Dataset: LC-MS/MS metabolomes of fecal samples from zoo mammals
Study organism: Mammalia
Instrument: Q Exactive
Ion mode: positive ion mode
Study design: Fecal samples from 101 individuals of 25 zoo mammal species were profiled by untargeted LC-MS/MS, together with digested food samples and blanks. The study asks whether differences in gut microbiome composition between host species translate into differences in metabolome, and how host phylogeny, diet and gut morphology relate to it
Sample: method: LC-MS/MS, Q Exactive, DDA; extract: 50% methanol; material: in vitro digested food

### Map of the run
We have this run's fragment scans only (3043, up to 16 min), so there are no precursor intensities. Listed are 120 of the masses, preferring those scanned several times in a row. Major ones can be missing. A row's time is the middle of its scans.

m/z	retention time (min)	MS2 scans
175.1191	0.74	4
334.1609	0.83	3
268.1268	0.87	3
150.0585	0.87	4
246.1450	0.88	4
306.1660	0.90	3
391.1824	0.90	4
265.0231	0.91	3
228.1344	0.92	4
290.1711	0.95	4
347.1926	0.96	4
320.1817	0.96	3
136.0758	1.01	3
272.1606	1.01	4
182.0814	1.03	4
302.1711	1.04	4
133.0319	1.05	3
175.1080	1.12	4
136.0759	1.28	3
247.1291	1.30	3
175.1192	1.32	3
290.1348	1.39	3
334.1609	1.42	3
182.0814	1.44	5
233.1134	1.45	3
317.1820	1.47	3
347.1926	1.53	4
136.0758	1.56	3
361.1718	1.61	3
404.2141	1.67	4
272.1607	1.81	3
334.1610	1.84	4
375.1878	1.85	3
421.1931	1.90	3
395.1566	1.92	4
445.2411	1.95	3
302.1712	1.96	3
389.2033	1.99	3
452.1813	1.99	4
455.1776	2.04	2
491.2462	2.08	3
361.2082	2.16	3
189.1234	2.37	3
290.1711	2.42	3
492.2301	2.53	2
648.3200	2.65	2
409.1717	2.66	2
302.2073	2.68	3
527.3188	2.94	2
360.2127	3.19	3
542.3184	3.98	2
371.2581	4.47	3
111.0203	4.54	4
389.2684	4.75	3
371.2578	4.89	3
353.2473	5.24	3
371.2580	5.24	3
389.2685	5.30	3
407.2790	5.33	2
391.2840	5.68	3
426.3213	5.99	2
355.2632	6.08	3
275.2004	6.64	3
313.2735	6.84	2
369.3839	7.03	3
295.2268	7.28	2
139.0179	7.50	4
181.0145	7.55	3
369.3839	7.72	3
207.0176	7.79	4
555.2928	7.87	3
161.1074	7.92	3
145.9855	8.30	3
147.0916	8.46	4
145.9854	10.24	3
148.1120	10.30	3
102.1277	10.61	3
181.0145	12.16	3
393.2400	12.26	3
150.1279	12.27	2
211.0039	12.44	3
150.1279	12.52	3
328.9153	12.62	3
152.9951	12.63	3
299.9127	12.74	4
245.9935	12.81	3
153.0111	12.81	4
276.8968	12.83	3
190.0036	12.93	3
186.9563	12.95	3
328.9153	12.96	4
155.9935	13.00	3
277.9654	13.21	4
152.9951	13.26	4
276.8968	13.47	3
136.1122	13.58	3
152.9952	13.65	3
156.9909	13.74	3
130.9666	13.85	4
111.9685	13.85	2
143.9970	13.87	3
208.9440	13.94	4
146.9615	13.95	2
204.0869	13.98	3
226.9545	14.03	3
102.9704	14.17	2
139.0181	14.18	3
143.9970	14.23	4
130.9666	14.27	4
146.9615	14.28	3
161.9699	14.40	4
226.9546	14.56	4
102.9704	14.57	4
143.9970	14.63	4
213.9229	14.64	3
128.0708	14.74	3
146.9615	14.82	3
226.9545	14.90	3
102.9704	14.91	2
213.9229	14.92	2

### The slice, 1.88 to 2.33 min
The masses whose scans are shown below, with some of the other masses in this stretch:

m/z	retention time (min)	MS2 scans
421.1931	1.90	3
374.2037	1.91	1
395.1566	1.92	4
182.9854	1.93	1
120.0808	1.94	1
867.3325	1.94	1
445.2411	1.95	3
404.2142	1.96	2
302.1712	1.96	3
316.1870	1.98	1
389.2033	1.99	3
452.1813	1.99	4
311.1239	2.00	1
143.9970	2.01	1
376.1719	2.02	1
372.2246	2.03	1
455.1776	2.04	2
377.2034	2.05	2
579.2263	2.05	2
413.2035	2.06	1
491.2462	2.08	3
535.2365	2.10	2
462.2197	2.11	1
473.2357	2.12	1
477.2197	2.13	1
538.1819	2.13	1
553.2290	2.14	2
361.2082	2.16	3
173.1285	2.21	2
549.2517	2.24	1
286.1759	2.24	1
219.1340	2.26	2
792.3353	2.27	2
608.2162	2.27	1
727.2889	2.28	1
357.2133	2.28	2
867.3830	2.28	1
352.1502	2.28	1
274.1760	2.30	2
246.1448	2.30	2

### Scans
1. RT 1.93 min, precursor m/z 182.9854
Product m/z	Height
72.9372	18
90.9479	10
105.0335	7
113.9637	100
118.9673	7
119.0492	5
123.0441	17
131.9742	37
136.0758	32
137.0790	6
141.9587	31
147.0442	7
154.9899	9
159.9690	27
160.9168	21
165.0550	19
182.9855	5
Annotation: Probably not a sample metabolite as such: iron adduct ion, FeC5H7N2O2+.

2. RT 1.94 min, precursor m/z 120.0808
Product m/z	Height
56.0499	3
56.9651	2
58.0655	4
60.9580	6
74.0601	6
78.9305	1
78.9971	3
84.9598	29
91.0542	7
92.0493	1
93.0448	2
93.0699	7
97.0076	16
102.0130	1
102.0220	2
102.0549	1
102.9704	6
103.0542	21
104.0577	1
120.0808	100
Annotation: Composition C8H10N+; not identified further. May be an in-source fragment.

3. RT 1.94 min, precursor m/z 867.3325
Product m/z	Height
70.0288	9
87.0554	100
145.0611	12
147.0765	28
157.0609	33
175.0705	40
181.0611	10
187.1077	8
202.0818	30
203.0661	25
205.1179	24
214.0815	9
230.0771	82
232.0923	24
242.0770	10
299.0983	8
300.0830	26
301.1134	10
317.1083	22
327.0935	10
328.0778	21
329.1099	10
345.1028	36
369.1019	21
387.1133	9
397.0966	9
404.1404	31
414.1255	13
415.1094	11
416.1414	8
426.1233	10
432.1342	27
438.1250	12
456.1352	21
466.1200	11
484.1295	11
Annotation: By mass alone: 157.0609 C6H9N2O3+, 147.0765 C5H11N2O3+, 145.0611 C5H9N2O3+, 87.0554 C3H7N2O+, 70.0288 C3H4NO+. Formula: undetermined. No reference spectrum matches.

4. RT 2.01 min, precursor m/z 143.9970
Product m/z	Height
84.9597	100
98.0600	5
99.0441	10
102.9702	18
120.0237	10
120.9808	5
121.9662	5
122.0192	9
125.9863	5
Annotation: Reads as inorganic or metal-containing ion. This scan alone may not settle the call.

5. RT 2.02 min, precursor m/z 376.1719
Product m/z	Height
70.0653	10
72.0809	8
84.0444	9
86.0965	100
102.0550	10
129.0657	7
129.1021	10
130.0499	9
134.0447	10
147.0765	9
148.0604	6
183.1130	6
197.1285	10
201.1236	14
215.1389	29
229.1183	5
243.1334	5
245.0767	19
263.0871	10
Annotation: [M+H]+ of C15H25N3O8; a weak lead is Ile-Glu-Asp, CCC(C)C(N)C(=O)NC(CCC(=O)O)C(=O)NC(CC(=O)O)C(=O)O or something close to it. Likely class: Polypeptides.
Candidates for C15H25N3O8 [M+H]+, with the chance of each:
  Ile-Glu-Asp, CCC(C)C(N)C(=O)NC(CCC(=O)O)C(=O)NC(CC(=O)O)C(=O)O, p=0.33
  Leu-Glu-Asp, CC(C)CC(N)C(=O)NC(CCC(=O)O)C(=O)NC(CC(=O)O)C(=O)O, p=0.05
  something else, p=0.62
Annotated peaks:
  70.0653 C4H8N+
  72.0809 C4H10N+
  84.0444 C4H6NO+
  86.0965 C5H12N+
  102.0550 C4H8NO2+
  129.0657 C5H9N2O2+
  129.1021 C6H13N2O+
  130.0499 C5H8NO3+
  134.0447 C4H8NO4+
  147.0765 C5H11N2O3+
  148.0604 C5H10NO4+
  183.1130 C9H15N2O2+
  197.1285 C10H17N2O2+
  201.1236 C9H17N2O3+
  215.1389 C10H19N2O3+
  229.1183 C10H17N2O4+
  243.1334 C11H19N2O4+
  245.0767 C9H13N2O6+
  263.0871 C9H15N2O7+

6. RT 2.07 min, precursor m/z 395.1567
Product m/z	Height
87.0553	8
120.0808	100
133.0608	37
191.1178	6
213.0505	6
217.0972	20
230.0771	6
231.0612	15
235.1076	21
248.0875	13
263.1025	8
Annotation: Likely Phe-Asp-Asn, NC(=O)CC(NC(=O)C(CC(=O)O)NC(=O)C(N)Cc1ccccc1)C(=O)O or a close isomer (C17H22N4O7, [M+H]+). Likely class: Polypeptides.
Annotated peaks:
  87.0553 C3H7N2O+
  120.0808 C8H10N+
  133.0608 C4H9N2O3+
  191.1178 C11H15N2O+
  213.0505 C8H9N2O5+
  217.0972 C12H13N2O2+
  230.0771 C8H12N3O5+
  231.0612 C8H11N2O6+
  235.1076 C12H15N2O3+
  248.0875 C8H14N3O6+
  263.1025 C13H15N2O4+

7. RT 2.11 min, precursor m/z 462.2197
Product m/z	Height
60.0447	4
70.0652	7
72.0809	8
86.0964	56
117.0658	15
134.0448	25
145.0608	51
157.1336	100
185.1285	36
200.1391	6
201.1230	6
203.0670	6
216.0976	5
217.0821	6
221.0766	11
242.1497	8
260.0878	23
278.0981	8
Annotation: Ion C18H32N5O9+, likely [M+H]+ of C18H31N5O9; structure open.
Candidates for C18H31N5O9 [M+H]+, with the chance of each:
  CC(C)CC(NC(=O)C(C)N)C(=O)NC(CC(=O)O)C(=O)NCC(=O)NC(CO)C(=O)O (in silico), p=0.11
  CC(C)CC(N)C(=O)NC(C)C(=O)NC(CC(=O)O)C(=O)NC(CO)C(=O)NCC(=O)O (in silico), p=0.04
  something else, p=0.85
Annotated peaks:
  60.0447 C2H6NO+
  70.0652 C4H8N+
  72.0809 C4H10N+
  86.0964 C5H12N+
  117.0658 C4H9N2O2+
  134.0448 C4H8NO4+
  145.0608 C5H9N2O3+
  157.1336 C8H17N2O+
  185.1285 C9H17N2O2+
  200.1391 C9H18N3O2+
  201.1230 C9H17N2O3+
  203.0670 C7H11N2O5+
  216.0976 C8H14N3O4+
  217.0821 C8H13N2O5+
  221.0766 C7H13N2O6+
  242.1497 C11H20N3O3+
  260.0878 C9H14N3O6+
  278.0981 C9H16N3O7+

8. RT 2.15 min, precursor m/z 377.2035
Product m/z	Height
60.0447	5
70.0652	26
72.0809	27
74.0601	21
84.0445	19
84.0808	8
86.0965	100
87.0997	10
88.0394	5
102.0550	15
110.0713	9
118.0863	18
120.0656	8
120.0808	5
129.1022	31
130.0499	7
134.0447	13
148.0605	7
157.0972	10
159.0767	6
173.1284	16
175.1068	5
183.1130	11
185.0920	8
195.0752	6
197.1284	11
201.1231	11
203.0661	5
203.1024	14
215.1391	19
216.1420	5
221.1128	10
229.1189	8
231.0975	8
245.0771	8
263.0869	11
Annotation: Tentative composition C15H29N4O7+.
Candidates for C15H28N4O7 [M+H]+, with the chance of each:
  CC(C)C(NC(=O)CN)C(=O)NC(C(=O)NC(C(=O)O)C(C)O)C(C)O (in silico), p=0.07
  CC(C)CC(NC(N)=O)C(=O)NC(C(=O)NC(C(=O)O)C(C)O)C(C)O (in silico), p=0.04
  something else, p=0.89
Annotated peaks:
  60.0447 C2H6NO+
  70.0652 C4H8N+
  72.0809 C4H10N+
  74.0601 C3H8NO+
  84.0445 C4H6NO+
  84.0808 C5H10N+
  86.0965 C5H12N+
  88.0394 C3H6NO2+
  102.0550 C4H8NO2+
  110.0713 C5H8N3+
  118.0863 C5H12NO2+
  120.0656 C4H10NO3+
  120.0808 C8H10N+
  129.1022 C6H13N2O+
  130.0499 C5H8NO3+
  134.0447 C4H8NO4+
  148.0605 C5H10NO4+
  157.0972 C7H13N2O2+
  159.0767 C6H11N2O3+
  173.1284 C8H17N2O2+
  175.1068 C7H15N2O3+
  183.1130 C9H15N2O2+
  185.0920 C8H13N2O3+
  197.1284 C10H17N2O2+
  201.1231 C9H17N2O3+
  203.0661 C7H11N2O5+
  203.1024 C8H15N2O4+
  215.1391 C10H19N2O3+
  221.1128 C8H17N2O5+
  229.1189 C10H17N2O4+
  231.0975 C9H15N2O5+
  245.0771 C9H13N2O6+
  263.0869 C9H15N2O7+

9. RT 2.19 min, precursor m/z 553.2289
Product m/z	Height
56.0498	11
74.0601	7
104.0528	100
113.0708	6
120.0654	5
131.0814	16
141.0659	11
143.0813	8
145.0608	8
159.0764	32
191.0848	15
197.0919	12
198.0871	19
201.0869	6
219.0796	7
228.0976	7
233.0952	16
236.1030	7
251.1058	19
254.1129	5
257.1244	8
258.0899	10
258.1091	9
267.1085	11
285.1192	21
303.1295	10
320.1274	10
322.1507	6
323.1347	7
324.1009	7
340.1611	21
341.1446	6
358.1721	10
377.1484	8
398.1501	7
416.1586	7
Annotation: Ion C20H37N6O10S+, likely [M+H]+ of C20H36N6O10S; structure open.
Annotated peaks:
  56.0498 C3H6N+
  74.0601 C3H8NO+
  104.0528 C4H10NS+
  113.0708 C5H9N2O+
  120.0654 C4H10NO3+
  131.0814 C5H11N2O2+
  141.0659 C6H9N2O2+
  143.0813 C6H11N2O2+
  145.0608 C5H9N2O3+
  159.0764 C6H11N2O3+
  197.0919 C9H13N2O3+
  198.0871 C8H12N3O3+
  201.0869 C8H13N2O4+
  228.0976 C9H14N3O4+
  236.1030 C11H14N3O3+
  254.1129 C11H16N3O4+
  257.1244 C10H17N4O4+
  258.1091 C10H16N3O5+
  285.1192 C11H17N4O5+
  320.1274 C12H22N3O5S+
  322.1507 C14H20N5O4+
  358.1721 C14H24N5O6+

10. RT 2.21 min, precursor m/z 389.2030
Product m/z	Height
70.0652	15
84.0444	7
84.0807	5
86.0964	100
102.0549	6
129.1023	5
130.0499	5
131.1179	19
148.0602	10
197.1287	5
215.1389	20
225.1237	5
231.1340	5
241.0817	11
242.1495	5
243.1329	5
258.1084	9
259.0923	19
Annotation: Ion C16H29N4O7+, likely [M+H]+ of C16H28N4O7; structure open.
Candidates for C16H28N4O7 [M+H]+, with the chance of each:
  Ile-Gln-Glu, CCC(C)C(N)C(=O)NC(CCC(N)=O)C(=O)NC(CCC(=O)O)C(=O)O, p=0.17
  Leu-Gln-Glu, CC(C)CC(N)C(=O)NC(CCC(N)=O)C(=O)NC(CCC(=O)O)C(=O)O, p=0.11
  something else, p=0.72
Annotated peaks:
  70.0652 C4H8N+
  84.0444 C4H6NO+
  84.0807 C5H10N+
  86.0964 C5H12N+
  102.0549 C4H8NO2+
  129.1023 C6H13N2O+
  130.0499 C5H8NO3+
  131.1179 C6H15N2O+
  148.0602 C5H10NO4+
  197.1287 C10H17N2O2+
  215.1389 C10H19N2O3+
  225.1237 C11H17N2O3+
  231.1340 C10H19N2O4+
  241.0817 C10H13N2O5+
  242.1495 C11H20N3O3+
  258.1084 C10H16N3O5+
  259.0923 C10H15N2O6+

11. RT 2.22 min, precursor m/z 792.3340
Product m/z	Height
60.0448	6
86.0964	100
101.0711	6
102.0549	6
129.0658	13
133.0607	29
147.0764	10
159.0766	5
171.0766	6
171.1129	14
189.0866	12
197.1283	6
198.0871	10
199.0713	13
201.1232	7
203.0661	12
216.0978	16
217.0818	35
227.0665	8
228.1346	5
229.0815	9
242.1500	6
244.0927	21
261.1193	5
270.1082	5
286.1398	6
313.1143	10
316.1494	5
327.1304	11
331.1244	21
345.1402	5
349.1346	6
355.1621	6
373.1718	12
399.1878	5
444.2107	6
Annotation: By mass alone: 171.1129 C8H15N2O2+, 171.0766 C7H11N2O3+, 159.0766 C6H11N2O3+, 147.0764 C5H11N2O3+, 129.0658 C5H9N2O2+, 102.0549 C4H8NO2+, 101.0711 C4H9N2O+, 86.0964 C5H12N+, 60.0448 C2H6NO+. Formula: undetermined. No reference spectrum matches.

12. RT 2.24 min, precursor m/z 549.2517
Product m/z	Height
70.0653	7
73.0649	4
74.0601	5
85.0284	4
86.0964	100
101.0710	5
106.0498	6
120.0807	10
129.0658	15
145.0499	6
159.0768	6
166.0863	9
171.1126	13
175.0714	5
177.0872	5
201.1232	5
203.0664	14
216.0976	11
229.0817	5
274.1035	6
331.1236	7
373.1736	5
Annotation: Tentative composition C21H37N6O11+. Another ion of the same compound would help confirm this.
Annotated peaks:
  70.0653 C4H8N+
  73.0649 C4H9O+
  74.0601 C3H8NO+
  85.0284 C4H5O2+
  86.0964 C5H12N+
  101.0710 C4H9N2O+
  106.0498 C3H8NO3+
  120.0807 C8H10N+
  129.0658 C5H9N2O2+
  145.0499 C6H9O4+
  159.0768 C6H11N2O3+
  166.0863 C9H12NO2+
  171.1126 C8H15N2O2+
  175.0714 C6H11N2O4+
  177.0872 C6H13N2O4+
  201.1232 C9H17N2O3+
  203.0664 C7H11N2O5+
  216.0976 C8H14N3O4+
  229.0817 C9H13N2O5+
  274.1035 C10H16N3O6+
  331.1236 C11H23O11+

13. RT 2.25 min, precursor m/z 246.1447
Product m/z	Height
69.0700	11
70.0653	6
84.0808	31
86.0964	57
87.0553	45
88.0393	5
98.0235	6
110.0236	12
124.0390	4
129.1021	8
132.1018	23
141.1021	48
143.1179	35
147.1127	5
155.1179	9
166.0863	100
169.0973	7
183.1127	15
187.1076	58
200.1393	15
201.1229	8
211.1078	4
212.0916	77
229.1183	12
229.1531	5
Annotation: [M+H]+ of C10H19N3O4; a weak lead is Asn-Leu, CC(C)CC(NC(=O)C(N)CC(N)=O)C(=O)O or something close to it. Likely class: Carboxylic acids and derivatives.
Candidates for C10H19N3O4 [M+H]+, with the chance of each:
  Asn-Leu, CC(C)CC(NC(=O)C(N)CC(N)=O)C(=O)O, p=0.40
  Asparaginyl-Isoleucine, CCC(C)C(NC(=O)C(N)CC(N)=O)C(=O)O, p=0.05
  something else, p=0.55
Annotated peaks:
  69.0700 C5H9+
  70.0653 C4H8N+
  84.0808 C5H10N+
  86.0964 C5H12N+
  87.0553 C3H7N2O+
  88.0393 C3H6NO2+
  98.0235 C4H4NO2+
  110.0236 C5H4NO2+
  124.0390 C6H6NO2+
  129.1021 C6H13N2O+
  132.1018 C6H14NO2+
  141.1021 C7H13N2O+
  143.1179 C7H15N2O+
  147.1127 C6H15N2O2+ (C4H5NO2 lost)
  155.1179 C8H15N2O+ (C2H5NO3 lost)
  166.0863 C9H12NO2+
  169.0973 C8H13N2O2+ (C2H7NO2 lost)
  183.1127 C9H15N2O2+ (CH5NO2 lost)
  187.1076 C8H15N2O3+ (C2H5NO lost)
  200.1393 C9H18N3O2+ (CH2O2 lost)
  201.1229 C9H17N2O3+ (CH3NO lost)
  211.1078 C10H15N2O3+ (H2O + NH3 lost)
  229.1183 C10H17N2O4+ (NH3 lost)

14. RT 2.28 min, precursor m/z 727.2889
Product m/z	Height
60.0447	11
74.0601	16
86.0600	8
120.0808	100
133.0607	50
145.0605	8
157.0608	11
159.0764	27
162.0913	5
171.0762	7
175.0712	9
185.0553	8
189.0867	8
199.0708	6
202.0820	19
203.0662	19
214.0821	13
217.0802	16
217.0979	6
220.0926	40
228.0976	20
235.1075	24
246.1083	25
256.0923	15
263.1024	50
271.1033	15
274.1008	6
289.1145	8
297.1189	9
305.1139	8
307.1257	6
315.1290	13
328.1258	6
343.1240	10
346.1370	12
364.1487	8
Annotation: Ion C29H43N8O14+, likely [M+H]+ of C29H42N8O14; structure open.
Annotated peaks:
  60.0447 C2H6NO+
  74.0601 C3H8NO+
  86.0600 C4H8NO+
  120.0808 C8H10N+
  133.0607 C4H9N2O3+
  145.0605 C5H9N2O3+
  157.0608 C6H9N2O3+
  159.0764 C6H11N2O3+
  162.0913 C10H12NO+
  171.0762 C7H11N2O3+
  175.0712 C6H11N2O4+
  185.0553 C7H9N2O4+
  189.0867 C7H13N2O4+
  199.0708 C8H11N2O4+
  202.0820 C7H12N3O4+
  203.0662 C7H11N2O5+
  214.0821 C8H12N3O4+
  217.0979 C12H13N2O2+
  220.0926 C7H14N3O5+
  228.0976 C9H14N3O4+
  235.1075 C12H15N2O3+
  246.1083 C9H16N3O5+
  256.0923 C10H14N3O5+
  263.1024 C13H15N2O4+
  289.1145 C10H17N4O6+
  328.1258 C12H18N5O6+
  346.1370 C14H22N2O8+•

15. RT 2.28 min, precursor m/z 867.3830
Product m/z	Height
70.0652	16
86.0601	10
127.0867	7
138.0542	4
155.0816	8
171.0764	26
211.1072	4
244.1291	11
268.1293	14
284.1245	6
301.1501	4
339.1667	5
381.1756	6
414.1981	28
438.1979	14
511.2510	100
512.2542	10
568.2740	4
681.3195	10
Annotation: Tentative composition C36H55N10O15+.
Annotated peaks:
  70.0652 C4H8N+
  86.0601 C4H8NO+
  127.0867 C6H11N2O+
  138.0542 C7H8NO2+
  155.0816 C7H11N2O2+
  171.0764 C7H11N2O3+
  211.1072 C10H15N2O3+
  244.1291 C10H18N3O4+
  268.1293 C12H18N3O4+
  381.1756 C16H29O10+

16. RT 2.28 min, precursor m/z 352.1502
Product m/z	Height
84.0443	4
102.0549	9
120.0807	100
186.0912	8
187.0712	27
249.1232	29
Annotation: Likely Phe-Glu-Gly, NC(Cc1ccccc1)C(=O)NC(CCC(=O)O)C(=O)NCC(=O)O or a close isomer (C16H21N3O6, [M+H]+). Likely class: Polypeptides.
Annotated peaks:
  84.0443 C4H6NO+
  102.0549 C4H8NO2+
  120.0807 C8H10N+
  186.0912 C12H12NO+
  187.0712 C7H11N2O4+
  249.1232 C13H17N2O3+

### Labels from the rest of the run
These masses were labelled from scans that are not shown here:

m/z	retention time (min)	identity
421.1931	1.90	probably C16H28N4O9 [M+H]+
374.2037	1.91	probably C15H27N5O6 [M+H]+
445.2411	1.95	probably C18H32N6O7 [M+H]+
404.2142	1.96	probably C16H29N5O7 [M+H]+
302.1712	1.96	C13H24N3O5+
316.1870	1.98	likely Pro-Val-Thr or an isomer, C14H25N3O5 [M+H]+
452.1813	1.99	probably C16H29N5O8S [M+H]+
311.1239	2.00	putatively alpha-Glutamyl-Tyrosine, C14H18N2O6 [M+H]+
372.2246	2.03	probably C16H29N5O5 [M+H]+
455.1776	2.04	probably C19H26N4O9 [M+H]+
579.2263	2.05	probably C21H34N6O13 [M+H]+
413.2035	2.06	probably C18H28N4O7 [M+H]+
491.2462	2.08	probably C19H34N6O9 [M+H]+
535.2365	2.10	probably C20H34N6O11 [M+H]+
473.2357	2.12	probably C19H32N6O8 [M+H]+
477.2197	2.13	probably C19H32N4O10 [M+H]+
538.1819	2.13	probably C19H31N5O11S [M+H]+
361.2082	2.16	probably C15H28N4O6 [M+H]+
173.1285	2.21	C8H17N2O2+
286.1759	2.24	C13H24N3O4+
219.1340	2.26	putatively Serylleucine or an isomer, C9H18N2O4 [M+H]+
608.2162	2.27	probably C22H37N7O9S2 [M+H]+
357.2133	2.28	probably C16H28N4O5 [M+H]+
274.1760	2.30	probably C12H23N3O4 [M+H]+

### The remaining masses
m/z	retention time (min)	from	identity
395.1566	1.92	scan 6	likely Phe-Asp-Asn or an isomer, C17H22N4O7 [M+H]+
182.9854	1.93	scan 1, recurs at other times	probably an iron adduct ion (perhaps background, or a peak's tail)
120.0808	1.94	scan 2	probably C8H10N+
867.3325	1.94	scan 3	not assigned
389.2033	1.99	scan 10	probably C16H28N4O7 [M+H]+
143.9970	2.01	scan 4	probably an inorganic or metal-containing ion
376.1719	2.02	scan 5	tentatively Ile-Glu-Asp or an isomer, C15H25N3O8 [M+H]+
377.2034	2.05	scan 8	tentatively C15H29N4O7+
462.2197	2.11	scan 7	probably C18H31N5O9 [M+H]+
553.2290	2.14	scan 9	probably C20H36N6O10S [M+H]+
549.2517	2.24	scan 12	tentatively C21H37N6O11+
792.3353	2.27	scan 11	not assigned
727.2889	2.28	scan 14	probably C29H42N8O14 [M+H]+
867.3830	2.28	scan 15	tentatively C36H55N10O15+
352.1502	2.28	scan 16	likely Phe-Glu-Gly or an isomer, C16H21N3O6 [M+H]+
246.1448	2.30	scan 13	tentatively Asn-Leu or an isomer, C10H19N3O4 [M+H]+